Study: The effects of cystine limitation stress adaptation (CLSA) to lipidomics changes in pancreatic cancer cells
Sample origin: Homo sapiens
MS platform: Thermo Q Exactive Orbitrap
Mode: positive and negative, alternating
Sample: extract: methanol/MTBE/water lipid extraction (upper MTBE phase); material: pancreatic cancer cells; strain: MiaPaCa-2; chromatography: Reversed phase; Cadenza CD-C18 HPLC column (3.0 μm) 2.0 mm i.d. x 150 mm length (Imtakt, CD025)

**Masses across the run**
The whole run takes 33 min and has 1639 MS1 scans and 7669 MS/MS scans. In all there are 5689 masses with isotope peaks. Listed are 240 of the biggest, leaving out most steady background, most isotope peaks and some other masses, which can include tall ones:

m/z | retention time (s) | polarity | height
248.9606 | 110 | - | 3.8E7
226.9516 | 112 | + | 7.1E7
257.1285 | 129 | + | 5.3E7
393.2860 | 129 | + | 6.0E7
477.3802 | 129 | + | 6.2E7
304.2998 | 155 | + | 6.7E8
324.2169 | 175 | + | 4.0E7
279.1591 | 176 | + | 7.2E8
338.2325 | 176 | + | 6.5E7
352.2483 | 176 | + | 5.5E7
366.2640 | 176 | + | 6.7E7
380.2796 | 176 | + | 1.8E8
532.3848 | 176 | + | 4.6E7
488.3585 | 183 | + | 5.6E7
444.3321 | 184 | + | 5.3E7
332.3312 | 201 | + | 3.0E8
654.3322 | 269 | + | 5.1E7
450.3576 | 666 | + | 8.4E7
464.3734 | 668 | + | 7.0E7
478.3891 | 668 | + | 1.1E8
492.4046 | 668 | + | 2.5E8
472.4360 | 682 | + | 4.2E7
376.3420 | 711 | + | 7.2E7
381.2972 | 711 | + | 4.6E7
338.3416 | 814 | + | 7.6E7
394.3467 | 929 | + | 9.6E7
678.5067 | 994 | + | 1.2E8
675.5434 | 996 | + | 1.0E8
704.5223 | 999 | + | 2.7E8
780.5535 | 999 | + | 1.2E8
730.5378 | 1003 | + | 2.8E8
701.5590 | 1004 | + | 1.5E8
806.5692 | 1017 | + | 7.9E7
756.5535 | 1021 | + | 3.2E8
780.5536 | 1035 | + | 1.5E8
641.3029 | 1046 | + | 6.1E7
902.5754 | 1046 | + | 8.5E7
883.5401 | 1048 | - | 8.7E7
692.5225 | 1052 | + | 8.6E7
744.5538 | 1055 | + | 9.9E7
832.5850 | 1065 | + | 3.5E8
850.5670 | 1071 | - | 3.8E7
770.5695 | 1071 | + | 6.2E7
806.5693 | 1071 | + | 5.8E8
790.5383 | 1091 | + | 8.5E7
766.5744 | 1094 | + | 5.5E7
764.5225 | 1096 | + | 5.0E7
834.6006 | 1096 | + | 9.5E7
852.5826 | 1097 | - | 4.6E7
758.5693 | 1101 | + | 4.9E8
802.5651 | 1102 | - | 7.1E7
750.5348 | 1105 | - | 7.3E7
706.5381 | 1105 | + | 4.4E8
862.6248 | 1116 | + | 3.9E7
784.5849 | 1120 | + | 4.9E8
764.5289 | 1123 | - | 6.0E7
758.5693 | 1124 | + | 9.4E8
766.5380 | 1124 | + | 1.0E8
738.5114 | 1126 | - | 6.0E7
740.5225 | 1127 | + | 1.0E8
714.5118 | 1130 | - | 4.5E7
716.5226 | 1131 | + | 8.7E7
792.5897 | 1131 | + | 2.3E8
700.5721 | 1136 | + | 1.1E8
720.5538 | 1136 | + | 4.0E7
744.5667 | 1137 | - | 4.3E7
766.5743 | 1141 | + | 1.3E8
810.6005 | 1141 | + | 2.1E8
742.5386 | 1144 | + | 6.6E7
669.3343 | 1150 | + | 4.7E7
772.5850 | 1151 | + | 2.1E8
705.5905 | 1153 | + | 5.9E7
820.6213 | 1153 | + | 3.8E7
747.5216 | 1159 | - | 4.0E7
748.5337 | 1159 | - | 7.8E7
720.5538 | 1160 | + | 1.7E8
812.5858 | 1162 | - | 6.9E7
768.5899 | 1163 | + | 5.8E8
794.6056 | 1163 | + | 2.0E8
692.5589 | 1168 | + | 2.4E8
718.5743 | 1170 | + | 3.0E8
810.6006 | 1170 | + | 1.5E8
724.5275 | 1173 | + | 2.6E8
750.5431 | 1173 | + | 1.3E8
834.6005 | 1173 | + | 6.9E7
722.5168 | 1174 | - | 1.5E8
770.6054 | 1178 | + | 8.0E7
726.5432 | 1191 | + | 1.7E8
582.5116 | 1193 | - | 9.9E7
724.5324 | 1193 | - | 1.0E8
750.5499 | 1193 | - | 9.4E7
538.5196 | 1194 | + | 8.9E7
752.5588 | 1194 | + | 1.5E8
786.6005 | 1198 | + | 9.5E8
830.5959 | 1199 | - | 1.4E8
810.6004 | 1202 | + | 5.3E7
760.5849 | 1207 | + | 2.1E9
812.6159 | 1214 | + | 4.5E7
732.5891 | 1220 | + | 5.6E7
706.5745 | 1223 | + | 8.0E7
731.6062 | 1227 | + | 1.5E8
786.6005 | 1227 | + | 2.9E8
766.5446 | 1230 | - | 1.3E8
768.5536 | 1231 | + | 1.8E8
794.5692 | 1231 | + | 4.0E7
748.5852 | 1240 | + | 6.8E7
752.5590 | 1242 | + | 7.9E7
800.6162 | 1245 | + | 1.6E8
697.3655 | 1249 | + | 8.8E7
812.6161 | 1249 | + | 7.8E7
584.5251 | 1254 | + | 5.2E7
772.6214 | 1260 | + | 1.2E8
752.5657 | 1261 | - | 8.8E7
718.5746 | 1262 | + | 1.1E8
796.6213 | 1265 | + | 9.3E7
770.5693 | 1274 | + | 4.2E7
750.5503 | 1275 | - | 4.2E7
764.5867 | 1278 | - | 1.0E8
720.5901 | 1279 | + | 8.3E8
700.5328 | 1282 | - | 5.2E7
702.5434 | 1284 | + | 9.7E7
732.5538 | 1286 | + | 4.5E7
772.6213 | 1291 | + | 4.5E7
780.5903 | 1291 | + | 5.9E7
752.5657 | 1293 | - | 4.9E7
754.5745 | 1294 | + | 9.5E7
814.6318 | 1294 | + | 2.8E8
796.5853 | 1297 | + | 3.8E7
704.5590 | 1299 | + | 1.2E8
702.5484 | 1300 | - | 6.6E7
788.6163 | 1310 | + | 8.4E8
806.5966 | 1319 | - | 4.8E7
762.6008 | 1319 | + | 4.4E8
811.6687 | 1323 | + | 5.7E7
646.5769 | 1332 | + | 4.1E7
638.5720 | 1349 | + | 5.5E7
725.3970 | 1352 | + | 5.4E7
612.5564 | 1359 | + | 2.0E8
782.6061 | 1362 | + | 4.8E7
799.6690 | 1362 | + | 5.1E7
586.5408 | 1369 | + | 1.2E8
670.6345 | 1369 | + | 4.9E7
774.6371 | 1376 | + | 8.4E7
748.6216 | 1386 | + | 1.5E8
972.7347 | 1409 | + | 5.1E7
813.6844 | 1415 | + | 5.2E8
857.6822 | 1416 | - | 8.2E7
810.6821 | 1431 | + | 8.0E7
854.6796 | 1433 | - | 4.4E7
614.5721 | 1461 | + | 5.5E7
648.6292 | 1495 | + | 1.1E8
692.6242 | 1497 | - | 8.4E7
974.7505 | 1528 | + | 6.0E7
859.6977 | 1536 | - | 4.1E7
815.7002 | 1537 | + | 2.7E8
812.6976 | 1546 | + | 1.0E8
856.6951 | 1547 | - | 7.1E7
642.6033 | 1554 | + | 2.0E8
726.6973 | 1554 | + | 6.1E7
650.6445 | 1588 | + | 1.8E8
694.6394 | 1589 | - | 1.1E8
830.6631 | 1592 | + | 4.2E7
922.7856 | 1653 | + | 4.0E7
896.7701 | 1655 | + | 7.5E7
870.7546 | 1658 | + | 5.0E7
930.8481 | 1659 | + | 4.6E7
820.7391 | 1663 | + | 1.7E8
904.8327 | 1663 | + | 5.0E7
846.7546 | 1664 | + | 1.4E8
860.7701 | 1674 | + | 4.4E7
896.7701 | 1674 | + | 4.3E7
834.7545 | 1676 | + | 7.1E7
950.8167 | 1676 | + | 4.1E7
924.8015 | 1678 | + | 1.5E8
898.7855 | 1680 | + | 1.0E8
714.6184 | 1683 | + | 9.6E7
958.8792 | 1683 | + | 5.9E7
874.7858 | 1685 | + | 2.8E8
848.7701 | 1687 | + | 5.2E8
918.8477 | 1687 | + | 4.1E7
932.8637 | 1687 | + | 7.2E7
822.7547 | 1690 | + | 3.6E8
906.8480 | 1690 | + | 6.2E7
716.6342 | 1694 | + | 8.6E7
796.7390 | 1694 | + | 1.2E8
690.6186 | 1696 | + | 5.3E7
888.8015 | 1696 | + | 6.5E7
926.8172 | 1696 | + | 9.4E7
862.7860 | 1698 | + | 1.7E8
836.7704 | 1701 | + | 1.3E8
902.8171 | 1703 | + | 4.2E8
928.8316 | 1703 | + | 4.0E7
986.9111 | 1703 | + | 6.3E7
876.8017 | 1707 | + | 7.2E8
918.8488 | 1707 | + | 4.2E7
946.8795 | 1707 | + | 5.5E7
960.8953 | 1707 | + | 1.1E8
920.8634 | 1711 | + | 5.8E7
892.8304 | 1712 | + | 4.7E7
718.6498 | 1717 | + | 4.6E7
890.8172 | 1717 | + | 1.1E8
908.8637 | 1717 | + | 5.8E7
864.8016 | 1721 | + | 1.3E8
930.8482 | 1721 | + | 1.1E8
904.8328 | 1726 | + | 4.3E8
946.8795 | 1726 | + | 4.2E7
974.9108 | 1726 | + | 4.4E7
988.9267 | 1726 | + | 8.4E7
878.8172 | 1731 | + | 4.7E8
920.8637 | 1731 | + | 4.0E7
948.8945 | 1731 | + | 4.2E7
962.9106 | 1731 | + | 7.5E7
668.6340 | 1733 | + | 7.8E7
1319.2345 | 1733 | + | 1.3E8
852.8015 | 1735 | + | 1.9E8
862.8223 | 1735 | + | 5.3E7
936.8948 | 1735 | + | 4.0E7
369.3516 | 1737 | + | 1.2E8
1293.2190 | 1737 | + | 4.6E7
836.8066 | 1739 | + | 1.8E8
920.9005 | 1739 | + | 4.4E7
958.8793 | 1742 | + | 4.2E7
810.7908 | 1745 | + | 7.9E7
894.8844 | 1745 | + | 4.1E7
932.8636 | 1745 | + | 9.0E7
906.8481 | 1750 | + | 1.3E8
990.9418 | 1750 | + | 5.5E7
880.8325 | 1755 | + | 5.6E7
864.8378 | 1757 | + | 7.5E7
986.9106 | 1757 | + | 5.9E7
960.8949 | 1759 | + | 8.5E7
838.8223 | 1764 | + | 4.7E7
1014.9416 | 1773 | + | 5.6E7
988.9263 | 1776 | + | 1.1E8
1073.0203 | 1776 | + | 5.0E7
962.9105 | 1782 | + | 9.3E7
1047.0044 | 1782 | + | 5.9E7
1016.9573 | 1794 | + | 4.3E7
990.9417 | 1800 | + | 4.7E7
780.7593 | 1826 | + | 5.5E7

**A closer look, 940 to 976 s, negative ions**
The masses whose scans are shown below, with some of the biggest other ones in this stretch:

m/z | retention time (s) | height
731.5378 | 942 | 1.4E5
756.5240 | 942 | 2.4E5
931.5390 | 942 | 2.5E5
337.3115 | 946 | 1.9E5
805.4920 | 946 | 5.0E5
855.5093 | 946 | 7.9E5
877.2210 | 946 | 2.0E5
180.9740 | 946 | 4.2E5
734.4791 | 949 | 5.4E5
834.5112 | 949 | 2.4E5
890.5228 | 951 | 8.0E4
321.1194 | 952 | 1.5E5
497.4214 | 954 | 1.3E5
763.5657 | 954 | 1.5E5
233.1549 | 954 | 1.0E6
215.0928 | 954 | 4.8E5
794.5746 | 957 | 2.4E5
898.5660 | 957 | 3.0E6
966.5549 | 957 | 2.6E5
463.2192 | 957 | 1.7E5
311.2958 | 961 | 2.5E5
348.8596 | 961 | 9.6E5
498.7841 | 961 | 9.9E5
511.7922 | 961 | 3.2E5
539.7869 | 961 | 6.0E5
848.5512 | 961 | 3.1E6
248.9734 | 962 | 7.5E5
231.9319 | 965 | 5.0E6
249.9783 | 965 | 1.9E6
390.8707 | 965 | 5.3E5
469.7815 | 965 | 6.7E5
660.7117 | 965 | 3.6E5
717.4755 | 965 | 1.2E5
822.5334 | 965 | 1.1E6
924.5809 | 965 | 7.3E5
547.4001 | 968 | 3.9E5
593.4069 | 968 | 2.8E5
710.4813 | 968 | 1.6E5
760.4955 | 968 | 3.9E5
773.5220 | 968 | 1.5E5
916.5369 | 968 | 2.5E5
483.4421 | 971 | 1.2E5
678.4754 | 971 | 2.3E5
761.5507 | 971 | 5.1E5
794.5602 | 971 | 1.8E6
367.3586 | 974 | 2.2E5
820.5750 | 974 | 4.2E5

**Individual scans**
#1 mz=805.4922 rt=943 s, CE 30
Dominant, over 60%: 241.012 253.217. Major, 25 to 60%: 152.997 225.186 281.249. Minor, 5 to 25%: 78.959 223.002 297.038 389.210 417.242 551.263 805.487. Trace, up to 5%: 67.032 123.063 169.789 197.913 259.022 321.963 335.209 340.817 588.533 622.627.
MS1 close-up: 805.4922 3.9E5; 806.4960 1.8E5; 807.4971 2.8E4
[M-H]- of PI 32:2, C41H75O13P (rule-based lipid annotation).
Assigned peaks: 78.959 O3P-; 152.997 C3H6O5P-; 223.002 C6H8O7P-; 225.186 C14H25O2-; 241.012 C6H10O8P-; 253.217 C16H29O2-; 259.022 C6H12O9P-; 281.249 C18H33O2-; 297.038 C9H14O9P-; 389.210 C19H34O6P-; 417.242 C21H38O6P-; 551.263 C25H44O11P-; 805.487 precursor

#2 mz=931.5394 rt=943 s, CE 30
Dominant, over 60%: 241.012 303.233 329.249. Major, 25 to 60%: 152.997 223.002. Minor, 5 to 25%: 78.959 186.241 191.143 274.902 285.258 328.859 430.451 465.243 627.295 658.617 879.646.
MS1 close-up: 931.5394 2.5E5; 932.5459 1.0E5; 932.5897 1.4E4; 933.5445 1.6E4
phosphatidylinositol; PI 20:4_22:5; C51H81O13P; [M-H]-. Double-bond positions are not determined.
Assigned peaks: 78.959 O3P-; 152.997 C3H6O5P-; 223.002 C6H8O7P-; 241.012 C6H10O8P-; 285.258 C21H33-; 303.233 C20H31O2-; 329.249 C22H33O2-; 627.295 C31H48O11P-

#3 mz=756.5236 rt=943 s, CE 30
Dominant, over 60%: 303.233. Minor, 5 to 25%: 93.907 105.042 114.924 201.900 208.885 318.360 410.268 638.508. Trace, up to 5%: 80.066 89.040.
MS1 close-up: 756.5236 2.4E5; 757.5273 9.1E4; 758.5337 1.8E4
Formula: undetermined. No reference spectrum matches.

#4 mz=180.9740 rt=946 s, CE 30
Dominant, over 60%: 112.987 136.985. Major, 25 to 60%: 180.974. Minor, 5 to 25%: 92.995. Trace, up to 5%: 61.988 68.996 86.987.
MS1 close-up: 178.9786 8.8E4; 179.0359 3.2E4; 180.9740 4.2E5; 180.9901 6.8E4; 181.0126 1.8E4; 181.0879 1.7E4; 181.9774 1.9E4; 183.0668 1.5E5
Reads as inorganic or metal-containing ion.

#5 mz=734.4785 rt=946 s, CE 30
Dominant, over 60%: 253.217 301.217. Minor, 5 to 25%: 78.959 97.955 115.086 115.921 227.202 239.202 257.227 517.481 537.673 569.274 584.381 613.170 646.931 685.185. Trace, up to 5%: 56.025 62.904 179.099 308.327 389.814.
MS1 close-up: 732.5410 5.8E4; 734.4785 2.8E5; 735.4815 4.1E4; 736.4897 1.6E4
Likely formula C41H70NO8P ([M-H]-, ion C41H69NO8P-). Class: Glycerophospholipids.
Assigned peaks: 78.959 O3P-; 227.202 C14H27O2-; 239.202 C15H27O2-; 253.217 C16H29O2-; 257.227 C19H29-; 301.217 C20H29O2-; 517.481 C38H61-

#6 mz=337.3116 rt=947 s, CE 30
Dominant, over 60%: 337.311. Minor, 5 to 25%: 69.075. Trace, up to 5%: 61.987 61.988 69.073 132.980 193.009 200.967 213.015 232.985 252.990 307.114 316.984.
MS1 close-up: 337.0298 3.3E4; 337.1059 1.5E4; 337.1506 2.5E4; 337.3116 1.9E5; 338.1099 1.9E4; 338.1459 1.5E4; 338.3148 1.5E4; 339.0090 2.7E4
Best ion formula, uncertain: C22H41O2-.

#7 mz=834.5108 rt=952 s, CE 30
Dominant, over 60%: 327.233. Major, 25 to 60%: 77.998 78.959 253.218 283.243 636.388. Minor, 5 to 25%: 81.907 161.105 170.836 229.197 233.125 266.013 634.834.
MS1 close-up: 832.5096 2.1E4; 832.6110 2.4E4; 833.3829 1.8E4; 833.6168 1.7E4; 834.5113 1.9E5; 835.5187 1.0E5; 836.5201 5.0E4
Likely formula C49H74NO8P ([M-H]-, ion C49H73NO8P-). Class: Glycerophospholipids. A better scan would help confirm this.
Assigned peaks: 77.998 C4NO-; 78.959 O3P-; 229.197 C17H25-; 253.218 C16H29O2-; 283.243 C21H31-; 327.233 C22H31O2-

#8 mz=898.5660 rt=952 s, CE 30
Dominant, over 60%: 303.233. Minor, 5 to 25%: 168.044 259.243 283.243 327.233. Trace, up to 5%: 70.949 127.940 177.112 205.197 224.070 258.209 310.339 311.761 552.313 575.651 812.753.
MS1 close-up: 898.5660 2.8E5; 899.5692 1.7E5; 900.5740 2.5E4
Likely formula C50H80NO8P ([M+HCOO]-, ion C51H81NO10P-). Class: Glycerophospholipids.
Assigned peaks: 168.044 C4H11NO4P-; 205.197 C15H25-; 259.243 C19H31-; 283.243 C21H31-; 303.233 C20H31O2-; 327.233 C22H31O2-

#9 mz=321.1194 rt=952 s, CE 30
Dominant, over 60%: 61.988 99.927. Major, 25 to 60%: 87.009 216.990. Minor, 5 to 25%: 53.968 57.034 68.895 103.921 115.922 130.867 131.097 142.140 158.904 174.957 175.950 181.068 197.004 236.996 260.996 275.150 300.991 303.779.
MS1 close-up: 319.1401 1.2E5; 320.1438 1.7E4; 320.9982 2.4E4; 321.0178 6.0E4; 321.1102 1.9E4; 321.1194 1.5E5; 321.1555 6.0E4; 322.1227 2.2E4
Best ion formula, uncertain: C13H21O9-. Another ion of the same compound would help confirm this. Some main peaks are unassigned, so the spectrum may be mixed. The spectrum may be mixed.

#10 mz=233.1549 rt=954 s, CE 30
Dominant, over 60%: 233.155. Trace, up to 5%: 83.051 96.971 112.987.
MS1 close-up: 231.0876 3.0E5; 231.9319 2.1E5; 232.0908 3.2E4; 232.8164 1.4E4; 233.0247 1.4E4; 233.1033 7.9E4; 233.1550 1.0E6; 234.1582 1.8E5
The ion is C15H21O2-. A better scan would help confirm this.
Assigned peaks: 83.051 C5H7O- (loss of C10H14O); 233.155 precursor

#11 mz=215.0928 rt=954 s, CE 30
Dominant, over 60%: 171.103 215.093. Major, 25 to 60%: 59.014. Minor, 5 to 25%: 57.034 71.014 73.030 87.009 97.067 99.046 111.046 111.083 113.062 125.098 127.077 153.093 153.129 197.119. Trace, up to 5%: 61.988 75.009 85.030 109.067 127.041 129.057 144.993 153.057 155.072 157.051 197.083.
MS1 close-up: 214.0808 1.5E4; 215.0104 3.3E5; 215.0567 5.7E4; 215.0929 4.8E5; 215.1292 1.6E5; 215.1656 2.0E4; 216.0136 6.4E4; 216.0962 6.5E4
Best ion formula, uncertain: C10H15O5-. The spectrum may be mixed.
Assigned peaks: 57.034 C3H5O- (loss of C7H10O4); 59.014 C2H3O2- (loss of C8H12O3); 71.014 C3H3O2- (loss of C7H12O3); 73.030 C3H5O2- (loss of C7H10O3); 85.030 C4H5O2- (loss of C6H10O3); 87.009 C3H3O3- (loss of C7H12O2); 97.067 C6H9O- (loss of C4H6O4); 99.046 C5H7O2- (loss of C5H8O3); 109.067 C7H9O- (loss of C3H6O4); 111.046 C6H7O2- (loss of C4H8O3); 111.083 C7H11O- (loss of C3H4O4); 113.062 C6H9O2- (loss of C4H6O3); 125.098 C8H13O- (loss of C2H2O4); 127.041 C6H7O3- (loss of C4H8O2); 127.077 C7H11O2- (loss of C3H4O3); 129.057 C6H9O3- (loss of C4H6O2); 153.057 C8H9O3- (loss of C2H6O2); 153.093 C9H13O2- (loss of CH2O3); 171.103 C9H15O3- (loss of CO2); 215.093 precursor

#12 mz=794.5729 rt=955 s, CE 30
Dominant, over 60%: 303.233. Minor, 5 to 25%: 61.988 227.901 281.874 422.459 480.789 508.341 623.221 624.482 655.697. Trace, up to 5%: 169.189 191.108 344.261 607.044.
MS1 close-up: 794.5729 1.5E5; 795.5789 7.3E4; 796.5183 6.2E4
Lipid PE 40:4 (C45H82NO8P, [M-H]-); chains and positions are not fixed.
Assigned peaks: 191.108 C12H15O2-; 303.233 C20H31O2-; 344.261 C22H34NO2-; 508.341 C25H51NO7P-

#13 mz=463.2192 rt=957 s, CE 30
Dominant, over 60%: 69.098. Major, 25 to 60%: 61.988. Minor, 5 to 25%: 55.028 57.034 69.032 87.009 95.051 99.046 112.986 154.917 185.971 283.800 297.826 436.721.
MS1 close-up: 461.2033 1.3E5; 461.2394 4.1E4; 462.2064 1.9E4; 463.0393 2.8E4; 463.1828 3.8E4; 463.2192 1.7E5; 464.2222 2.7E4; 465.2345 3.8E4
By mass alone: 99.046 C5H7O2-, 95.051 C6H7O-, 87.009 C3H3O3-, 57.034 C3H5O-. Formula: undetermined. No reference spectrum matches.

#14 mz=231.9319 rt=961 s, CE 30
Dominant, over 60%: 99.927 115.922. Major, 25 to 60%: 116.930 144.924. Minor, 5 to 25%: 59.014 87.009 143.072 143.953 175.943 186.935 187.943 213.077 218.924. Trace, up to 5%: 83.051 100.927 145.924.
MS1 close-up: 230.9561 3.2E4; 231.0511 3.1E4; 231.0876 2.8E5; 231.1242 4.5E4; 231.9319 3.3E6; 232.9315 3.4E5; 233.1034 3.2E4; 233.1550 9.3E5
Reads as inorganic or metal-containing ion.

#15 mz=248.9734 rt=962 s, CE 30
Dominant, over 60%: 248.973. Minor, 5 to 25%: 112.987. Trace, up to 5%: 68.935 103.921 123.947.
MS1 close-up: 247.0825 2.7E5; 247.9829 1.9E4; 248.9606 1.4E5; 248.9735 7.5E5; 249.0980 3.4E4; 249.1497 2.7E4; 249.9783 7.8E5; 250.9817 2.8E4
Reads as inorganic or metal-containing ion.

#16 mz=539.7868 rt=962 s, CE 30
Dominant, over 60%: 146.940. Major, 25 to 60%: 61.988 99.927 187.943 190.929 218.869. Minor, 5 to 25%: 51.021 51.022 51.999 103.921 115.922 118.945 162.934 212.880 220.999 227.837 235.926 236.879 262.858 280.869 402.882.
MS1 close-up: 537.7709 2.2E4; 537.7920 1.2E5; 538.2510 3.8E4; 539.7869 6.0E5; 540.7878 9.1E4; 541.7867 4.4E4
Reads as inorganic or metal-containing ion.

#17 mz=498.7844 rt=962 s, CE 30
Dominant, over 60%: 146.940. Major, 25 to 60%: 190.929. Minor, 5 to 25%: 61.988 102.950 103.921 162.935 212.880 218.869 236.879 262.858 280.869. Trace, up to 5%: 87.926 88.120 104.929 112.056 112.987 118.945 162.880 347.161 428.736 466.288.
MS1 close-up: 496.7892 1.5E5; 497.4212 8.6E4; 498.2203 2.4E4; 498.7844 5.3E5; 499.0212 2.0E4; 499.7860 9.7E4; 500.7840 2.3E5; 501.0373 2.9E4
Reads as inorganic or metal-containing ion.

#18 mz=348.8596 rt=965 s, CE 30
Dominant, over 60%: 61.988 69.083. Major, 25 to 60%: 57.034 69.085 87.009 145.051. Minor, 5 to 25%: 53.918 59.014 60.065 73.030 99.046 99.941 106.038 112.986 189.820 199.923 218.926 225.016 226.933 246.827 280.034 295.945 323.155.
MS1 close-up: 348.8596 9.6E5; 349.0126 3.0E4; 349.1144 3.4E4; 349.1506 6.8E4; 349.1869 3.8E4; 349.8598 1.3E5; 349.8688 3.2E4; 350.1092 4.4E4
By mass alone: 99.046 C5H7O2-, 87.009 C3H3O3-, 73.030 C3H5O2-, 59.014 C2H3O2-, 57.034 C3H5O-. Formula: undetermined. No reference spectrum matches.

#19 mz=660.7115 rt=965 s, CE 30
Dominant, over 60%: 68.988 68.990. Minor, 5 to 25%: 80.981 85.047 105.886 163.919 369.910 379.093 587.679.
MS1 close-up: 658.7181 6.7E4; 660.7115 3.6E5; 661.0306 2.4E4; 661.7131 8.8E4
Reads as inorganic or metal-containing ion.

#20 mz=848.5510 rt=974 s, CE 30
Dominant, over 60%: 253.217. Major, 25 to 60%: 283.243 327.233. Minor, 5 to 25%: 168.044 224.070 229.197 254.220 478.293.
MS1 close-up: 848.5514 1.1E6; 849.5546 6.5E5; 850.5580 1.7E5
Likely formula C46H78NO8P ([M+HCOO]-, ion C47H79NO10P-). Class: Glycerophospholipids.
Assigned peaks: 168.044 C4H11NO4P-; 224.070 C7H15NO5P-; 229.197 C17H25-; 253.217 C16H29O2-; 283.243 C21H31-; 327.233 C22H31O2-; 478.293 C23H45NO7P-

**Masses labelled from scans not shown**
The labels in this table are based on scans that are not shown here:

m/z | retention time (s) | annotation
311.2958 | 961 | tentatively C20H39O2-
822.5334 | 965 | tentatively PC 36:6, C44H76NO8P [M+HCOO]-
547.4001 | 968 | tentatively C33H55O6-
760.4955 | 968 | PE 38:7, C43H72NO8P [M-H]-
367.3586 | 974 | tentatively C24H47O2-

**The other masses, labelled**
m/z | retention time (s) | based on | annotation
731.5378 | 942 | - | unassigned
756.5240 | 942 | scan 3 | unassigned
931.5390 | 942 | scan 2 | PI 20:4_22:5, C51H81O13P [M-H]-
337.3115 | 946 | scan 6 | tentatively C22H41O2-
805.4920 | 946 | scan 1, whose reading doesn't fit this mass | unassigned
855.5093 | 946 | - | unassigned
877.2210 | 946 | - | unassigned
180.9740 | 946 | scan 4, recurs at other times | probably an inorganic or metal-containing ion (perhaps background, or a peak's tail)
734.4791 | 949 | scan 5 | probably C41H70NO8P [M-H]-
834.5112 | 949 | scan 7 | probably C49H74NO8P [M-H]-
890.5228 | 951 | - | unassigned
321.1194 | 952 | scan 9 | tentatively C13H21O9- (the spectrum may be mixed)
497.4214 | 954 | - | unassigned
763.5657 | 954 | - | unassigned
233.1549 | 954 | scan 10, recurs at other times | probably C15H21O2- (perhaps background, or a peak's tail)
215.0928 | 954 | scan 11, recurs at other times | tentatively C10H15O5- (the spectrum may be mixed) (perhaps background, or a peak's tail)
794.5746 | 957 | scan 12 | PE 40:4, C45H82NO8P [M-H]-
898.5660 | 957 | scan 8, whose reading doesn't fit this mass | unassigned
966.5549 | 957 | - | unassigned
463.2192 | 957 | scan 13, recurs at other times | unassigned (perhaps background, or a peak's tail)
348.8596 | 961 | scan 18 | unassigned
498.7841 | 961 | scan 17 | probably an inorganic or metal-containing ion
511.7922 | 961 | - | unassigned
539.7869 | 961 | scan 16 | probably an inorganic or metal-containing ion
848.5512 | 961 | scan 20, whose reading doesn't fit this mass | unassigned
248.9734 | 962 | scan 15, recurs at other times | probably an inorganic or metal-containing ion (perhaps background, or a peak's tail)
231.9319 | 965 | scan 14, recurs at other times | probably an inorganic or metal-containing ion (perhaps background, or a peak's tail)
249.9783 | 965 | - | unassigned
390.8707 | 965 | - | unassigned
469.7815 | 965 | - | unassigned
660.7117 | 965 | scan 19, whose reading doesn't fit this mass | unassigned
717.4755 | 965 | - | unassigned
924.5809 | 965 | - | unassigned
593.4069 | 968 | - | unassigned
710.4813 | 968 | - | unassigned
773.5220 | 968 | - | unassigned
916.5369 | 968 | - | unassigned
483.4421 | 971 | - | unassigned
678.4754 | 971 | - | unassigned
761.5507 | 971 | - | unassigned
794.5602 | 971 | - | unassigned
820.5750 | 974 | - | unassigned